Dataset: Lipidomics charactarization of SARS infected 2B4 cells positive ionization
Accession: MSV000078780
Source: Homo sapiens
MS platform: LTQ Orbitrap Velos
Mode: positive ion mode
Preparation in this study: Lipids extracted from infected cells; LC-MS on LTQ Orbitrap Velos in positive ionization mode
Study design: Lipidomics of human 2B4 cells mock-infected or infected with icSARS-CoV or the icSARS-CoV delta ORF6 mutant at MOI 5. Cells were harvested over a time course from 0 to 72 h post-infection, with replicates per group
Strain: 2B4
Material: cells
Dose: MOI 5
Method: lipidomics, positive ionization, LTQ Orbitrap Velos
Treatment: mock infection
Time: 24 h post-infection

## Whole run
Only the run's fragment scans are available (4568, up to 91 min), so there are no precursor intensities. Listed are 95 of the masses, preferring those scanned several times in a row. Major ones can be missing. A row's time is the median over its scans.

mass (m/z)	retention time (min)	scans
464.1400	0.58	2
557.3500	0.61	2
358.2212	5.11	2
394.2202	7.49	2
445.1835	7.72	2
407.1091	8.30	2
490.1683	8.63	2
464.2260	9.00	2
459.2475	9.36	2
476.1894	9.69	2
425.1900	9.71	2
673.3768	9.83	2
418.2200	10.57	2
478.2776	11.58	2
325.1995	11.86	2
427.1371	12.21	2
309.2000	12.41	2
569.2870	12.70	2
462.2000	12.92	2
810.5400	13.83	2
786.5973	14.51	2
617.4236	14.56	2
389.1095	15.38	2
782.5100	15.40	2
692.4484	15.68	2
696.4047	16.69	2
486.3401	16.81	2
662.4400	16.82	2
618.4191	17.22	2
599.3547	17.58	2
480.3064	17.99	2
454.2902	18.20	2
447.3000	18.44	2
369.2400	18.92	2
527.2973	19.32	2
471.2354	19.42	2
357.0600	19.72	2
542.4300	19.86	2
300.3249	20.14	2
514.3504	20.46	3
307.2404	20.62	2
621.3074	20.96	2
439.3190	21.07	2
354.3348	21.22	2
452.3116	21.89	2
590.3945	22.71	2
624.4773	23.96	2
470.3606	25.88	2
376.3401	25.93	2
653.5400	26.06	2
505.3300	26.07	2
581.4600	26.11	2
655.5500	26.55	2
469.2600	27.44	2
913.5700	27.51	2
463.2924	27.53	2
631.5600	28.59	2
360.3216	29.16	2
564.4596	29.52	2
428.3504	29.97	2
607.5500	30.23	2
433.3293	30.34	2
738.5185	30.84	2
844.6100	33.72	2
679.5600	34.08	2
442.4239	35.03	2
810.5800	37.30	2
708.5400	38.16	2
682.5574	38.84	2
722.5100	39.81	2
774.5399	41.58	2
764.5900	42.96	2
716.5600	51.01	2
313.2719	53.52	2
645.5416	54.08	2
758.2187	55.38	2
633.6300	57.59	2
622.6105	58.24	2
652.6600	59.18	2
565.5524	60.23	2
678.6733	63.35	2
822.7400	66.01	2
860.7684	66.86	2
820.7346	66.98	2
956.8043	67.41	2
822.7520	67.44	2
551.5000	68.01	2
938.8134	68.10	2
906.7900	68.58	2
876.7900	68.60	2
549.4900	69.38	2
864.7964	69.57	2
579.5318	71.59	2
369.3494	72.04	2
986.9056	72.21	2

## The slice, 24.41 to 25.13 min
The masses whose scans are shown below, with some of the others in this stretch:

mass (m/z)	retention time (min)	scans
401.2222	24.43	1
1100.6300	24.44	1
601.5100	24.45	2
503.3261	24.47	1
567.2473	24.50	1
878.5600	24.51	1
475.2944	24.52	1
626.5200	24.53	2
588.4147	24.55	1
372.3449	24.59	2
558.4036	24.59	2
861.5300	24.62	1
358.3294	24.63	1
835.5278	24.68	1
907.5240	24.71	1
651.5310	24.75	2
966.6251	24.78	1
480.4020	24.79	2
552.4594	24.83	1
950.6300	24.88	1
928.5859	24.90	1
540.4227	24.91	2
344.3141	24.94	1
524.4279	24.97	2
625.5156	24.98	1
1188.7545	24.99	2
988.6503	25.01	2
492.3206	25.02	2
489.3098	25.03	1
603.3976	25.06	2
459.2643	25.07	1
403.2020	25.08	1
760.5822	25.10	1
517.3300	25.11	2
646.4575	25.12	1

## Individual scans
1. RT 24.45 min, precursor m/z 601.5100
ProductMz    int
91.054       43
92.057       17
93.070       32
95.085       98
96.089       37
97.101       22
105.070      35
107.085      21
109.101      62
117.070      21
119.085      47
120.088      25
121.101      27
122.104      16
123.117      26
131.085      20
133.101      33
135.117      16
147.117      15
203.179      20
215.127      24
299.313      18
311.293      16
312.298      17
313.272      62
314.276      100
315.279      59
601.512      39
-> Small ions: 147.117 C11H15+, 135.117 C10H15+, 133.101 C10H13+, 131.085 C10H11+, 123.117 C9H15+, 121.101 C9H13+, 119.085 C9H11+, 117.070 C9H9+, 109.101 C8H13+, 107.085 C8H11+, 105.070 C8H9+, 97.101 C7H13+, 95.085 C7H11+, 93.070 C7H9+, 91.054 C7H7+.

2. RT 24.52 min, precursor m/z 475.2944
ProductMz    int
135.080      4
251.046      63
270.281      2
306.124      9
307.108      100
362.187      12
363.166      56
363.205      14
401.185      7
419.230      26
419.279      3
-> Ion formula probably C28H44O4P+. This spectrum alone may not be enough to confirm it. Confidence 0.69.
Assigned peaks:
  251.046 C12H12O4P+
  307.108 C16H20O4P+
Chance of each structure for C28H43O4P [M+H]+:
  bis(2,4-ditert-butylphenyl) hydrogen phosphate, CC(C)(C)c1ccc(OP(=O)(O)Oc2ccc(C(C)(C)C)cc2C(C)(C)C)c(C(C)(C)C)c1, p=0.22
  bis(3,5-ditert-butyl-4-hydroxyphenyl)phosphinic acid, CC(C)(C)c1cc(P(=O)(O)c2cc(C(C)(C)C)c(O)c(C(C)(C)C)c2)cc(C(C)(C)C)c1O, p=0.04
  CC(C)(C)c1cc(-c2cc(C(C)(C)C)cc(C(C)(C)C)c2OP(O)O)c(O)c(C(C)(C)C)c1, p=0.03
  bis(3,5-ditert-butylphenyl) hydrogen phosphate, CC(C)(C)c1cc(OP(=O)(O)Oc2cc(C(C)(C)C)cc(C(C)(C)C)c2)cc(C(C)(C)C)c1, p=0.03
  not listed, p=0.68

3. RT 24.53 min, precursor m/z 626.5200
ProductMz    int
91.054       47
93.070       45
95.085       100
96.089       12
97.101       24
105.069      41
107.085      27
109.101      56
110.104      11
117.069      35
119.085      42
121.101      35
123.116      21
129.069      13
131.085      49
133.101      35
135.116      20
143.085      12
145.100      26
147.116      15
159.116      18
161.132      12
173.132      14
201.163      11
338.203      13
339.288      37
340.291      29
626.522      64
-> Small ions: 173.132 C13H17+, 161.132 C12H17+, 159.116 C12H15+, 147.116 C11H15+, 145.100 C11H13+, 143.085 C11H11+, 135.116 C10H15+, 133.101 C10H13+, 131.085 C10H11+, 129.069 C10H9+, 123.116 C9H15+, 121.101 C9H13+, 119.085 C9H11+, 117.069 C9H9+, 109.101 C8H13+, 107.085 C8H11+, 105.069 C8H9+, 97.101 C7H13+, 95.085 C7H11+, 93.070 C7H9+, 91.054 C7H7+.

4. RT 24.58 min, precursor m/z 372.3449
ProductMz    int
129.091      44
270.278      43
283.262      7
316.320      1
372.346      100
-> Ion formula probably C22H46NO3+. Confidence 0.88.
Assigned peaks:
  129.091 C7H13O2+
  270.278 C17H36NO+
  283.262 C18H35O2+
  372.346 C22H46NO3+ (precursor)

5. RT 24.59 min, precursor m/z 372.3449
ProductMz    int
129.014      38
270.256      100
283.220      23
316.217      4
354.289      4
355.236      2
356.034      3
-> Ion formula probably C22H46NO3+. This scan alone may not settle the call.

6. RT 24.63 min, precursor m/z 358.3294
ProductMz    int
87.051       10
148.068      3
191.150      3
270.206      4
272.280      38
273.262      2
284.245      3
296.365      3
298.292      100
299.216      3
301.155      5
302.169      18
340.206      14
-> Ion formula C21H44NO3+; adduct and structure open. This scan alone may not settle the call. Some main peaks are unassigned, so the spectrum may be mixed.

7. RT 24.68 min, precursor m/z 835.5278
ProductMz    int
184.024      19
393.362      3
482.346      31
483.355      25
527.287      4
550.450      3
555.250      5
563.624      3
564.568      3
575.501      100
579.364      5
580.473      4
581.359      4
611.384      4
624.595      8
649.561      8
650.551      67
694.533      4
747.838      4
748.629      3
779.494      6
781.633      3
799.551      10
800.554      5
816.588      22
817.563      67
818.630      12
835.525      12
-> Likely formula C43H79O13P ([M+H]+, ion C43H80O13P+).

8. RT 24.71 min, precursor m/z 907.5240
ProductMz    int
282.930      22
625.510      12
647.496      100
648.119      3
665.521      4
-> Likely formula C47H81O13P ([M+Na]+, ion C47H81NaO13P+). This scan alone may not settle the call. Confidence 0.74.
Assigned peaks:
  665.521 C38H75NaO5P+

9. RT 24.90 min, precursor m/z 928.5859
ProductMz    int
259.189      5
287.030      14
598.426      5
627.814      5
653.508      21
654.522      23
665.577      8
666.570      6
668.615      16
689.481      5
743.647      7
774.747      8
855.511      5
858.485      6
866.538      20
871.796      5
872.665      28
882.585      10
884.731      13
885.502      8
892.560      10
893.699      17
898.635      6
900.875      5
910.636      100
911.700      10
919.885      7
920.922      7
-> Ion formula probably C49H87NO13P+.

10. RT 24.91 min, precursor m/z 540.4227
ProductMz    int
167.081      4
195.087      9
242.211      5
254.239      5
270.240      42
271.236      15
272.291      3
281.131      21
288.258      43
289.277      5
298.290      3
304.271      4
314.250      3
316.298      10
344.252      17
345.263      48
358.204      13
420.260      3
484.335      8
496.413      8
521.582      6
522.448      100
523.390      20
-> Ion formula probably C31H58NO6+.

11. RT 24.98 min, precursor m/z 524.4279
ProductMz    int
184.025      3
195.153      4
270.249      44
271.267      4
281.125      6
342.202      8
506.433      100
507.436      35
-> Ion formula probably C31H58NO5+. This scan alone may not settle the call. Some main peaks are unassigned, so the spectrum may be mixed.

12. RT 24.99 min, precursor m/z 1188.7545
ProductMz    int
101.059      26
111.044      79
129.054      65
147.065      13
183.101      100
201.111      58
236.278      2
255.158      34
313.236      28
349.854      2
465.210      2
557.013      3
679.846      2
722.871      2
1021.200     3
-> Ion formula probably C63H106N5O16+. This scan alone may not settle the call. Confidence 0.72.
Assigned peaks:
  101.059 C5H9O2+
  111.044 C6H7O2+
  129.054 C6H9O3+
  147.065 C6H11O4+
  183.101 C10H15O3+
  201.111 C10H17O4+
  255.158 C14H23O4+
  313.236 C18H33O4+

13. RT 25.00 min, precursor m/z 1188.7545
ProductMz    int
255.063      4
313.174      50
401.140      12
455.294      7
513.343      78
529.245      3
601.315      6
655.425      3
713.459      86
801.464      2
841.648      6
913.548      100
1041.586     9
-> Ion formula probably C63H106N5O16+. This scan alone may not settle the call. Confidence 0.73.
Assigned peaks:
  313.174 C15H25N2O5+
  713.459 C42H65O9+
  841.648 C47H89N2O10+

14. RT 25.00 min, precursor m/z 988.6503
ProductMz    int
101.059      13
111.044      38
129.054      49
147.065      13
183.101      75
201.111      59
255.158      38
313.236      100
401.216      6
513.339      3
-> Ion formula probably C52H94NO16+. Confidence 0.64.
Assigned peaks:
  101.059 C5H9O2+
  111.044 C6H7O2+
  129.054 C6H9O3+
  147.065 C6H11O4+
  183.101 C10H15O3+
  201.111 C10H17O4+
  255.158 C14H23O4+
  313.236 C18H33O4+
  401.216 C20H33O8+

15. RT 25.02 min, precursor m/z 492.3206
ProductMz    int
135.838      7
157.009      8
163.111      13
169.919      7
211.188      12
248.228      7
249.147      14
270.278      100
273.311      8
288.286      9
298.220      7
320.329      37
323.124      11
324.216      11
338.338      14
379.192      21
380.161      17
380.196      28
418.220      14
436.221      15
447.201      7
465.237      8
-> Ion formula probably C28H47NO4P+. This ion alone may not settle the call. Confidence 0.52.
Assigned peaks:
  163.111 C11H15O+
  270.278 C17H36NO+
  320.329 C22H42N+
  380.196 C20H31NO4P+

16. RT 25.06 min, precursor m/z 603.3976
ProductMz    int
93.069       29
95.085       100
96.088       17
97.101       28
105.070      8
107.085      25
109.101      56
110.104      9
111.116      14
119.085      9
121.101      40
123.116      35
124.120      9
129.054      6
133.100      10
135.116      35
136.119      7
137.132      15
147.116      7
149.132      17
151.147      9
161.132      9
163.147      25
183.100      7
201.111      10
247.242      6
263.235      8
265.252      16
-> Small ions: 163.147 C12H19+, 161.132 C12H17+, 151.147 C11H19+, 149.132 C11H17+, 147.116 C11H15+, 137.132 C10H17+, 135.116 C10H15+, 133.100 C10H13+, 123.116 C9H15+, 121.101 C9H13+, 119.085 C9H11+, 111.116 C8H15+, 109.101 C8H13+, 107.085 C8H11+, 105.070 C8H9+, 97.101 C7H13+, 95.085 C7H11+, 93.069 C7H9+. Tentative formulas, best first: C34H55N2O7+, score 0.42.

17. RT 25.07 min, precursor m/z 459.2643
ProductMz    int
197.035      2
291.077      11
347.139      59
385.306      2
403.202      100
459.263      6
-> Ion formula probably C27H40O4P+. Confidence 0.54.
Assigned peaks:
  291.077 C15H16O4P+
  347.139 C19H24O4P+
  403.202 C23H32O4P+
  459.263 C27H40O4P+ (precursor)

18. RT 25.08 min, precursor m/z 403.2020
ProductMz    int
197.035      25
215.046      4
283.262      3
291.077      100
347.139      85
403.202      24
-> Ion formula probably C23H32O4P+. Confidence 0.60.
Assigned peaks:
  197.035 C9H10O3P+
  291.077 C15H16O4P+
  347.139 C19H24O4P+
  403.202 C23H32O4P+ (precursor)
Chance of each structure for C23H31O4P [M+H]+:
  Cc1cc2c(c(C(C)(C)C)c1)OP(=O)(O)Oc1c(cc(C)cc1C(C)(C)C)C2, p=0.31
  not listed, p=0.69

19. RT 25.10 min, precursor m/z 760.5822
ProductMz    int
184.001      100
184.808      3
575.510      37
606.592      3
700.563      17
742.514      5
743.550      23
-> Ion formula probably C42H83NO8P+. This scan alone may not settle the call.

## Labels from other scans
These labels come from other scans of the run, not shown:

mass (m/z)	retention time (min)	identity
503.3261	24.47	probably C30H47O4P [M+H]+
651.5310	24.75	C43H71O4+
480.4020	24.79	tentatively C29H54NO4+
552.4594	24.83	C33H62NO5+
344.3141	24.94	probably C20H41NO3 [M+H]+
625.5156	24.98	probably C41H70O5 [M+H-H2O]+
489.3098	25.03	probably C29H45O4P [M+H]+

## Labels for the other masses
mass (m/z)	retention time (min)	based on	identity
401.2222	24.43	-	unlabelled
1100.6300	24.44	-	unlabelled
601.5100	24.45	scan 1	unlabelled
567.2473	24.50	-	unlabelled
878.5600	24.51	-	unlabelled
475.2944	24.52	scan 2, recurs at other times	tentatively C28H44O4P+ (perhaps background, or a peak's tail)
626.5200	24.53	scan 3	unlabelled
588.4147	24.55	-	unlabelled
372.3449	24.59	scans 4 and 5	tentatively C22H46NO3+
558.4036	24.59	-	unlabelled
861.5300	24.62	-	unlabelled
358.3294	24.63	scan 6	probably C21H44NO3+ (the spectrum may be mixed)
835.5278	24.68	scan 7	probably C43H79O13P [M+H]+
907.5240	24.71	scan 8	probably C47H81O13P [M+Na]+
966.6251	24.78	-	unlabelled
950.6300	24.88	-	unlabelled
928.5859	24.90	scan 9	tentatively C49H87NO13P+
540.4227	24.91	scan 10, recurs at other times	tentatively C31H58NO6+ (perhaps background, or a peak's tail)
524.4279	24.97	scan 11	tentatively C31H58NO5+ (the spectrum may be mixed)
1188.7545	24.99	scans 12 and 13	tentatively C63H106N5O16+
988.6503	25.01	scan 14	tentatively C52H94NO16+
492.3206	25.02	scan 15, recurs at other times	tentatively C28H47NO4P+ (perhaps background, or a peak's tail)
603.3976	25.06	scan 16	unlabelled
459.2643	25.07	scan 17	tentatively C27H40O4P+
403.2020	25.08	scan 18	tentatively C23H32O4P+
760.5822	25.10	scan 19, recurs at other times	tentatively C42H83NO8P+ (perhaps background, or a peak's tail)
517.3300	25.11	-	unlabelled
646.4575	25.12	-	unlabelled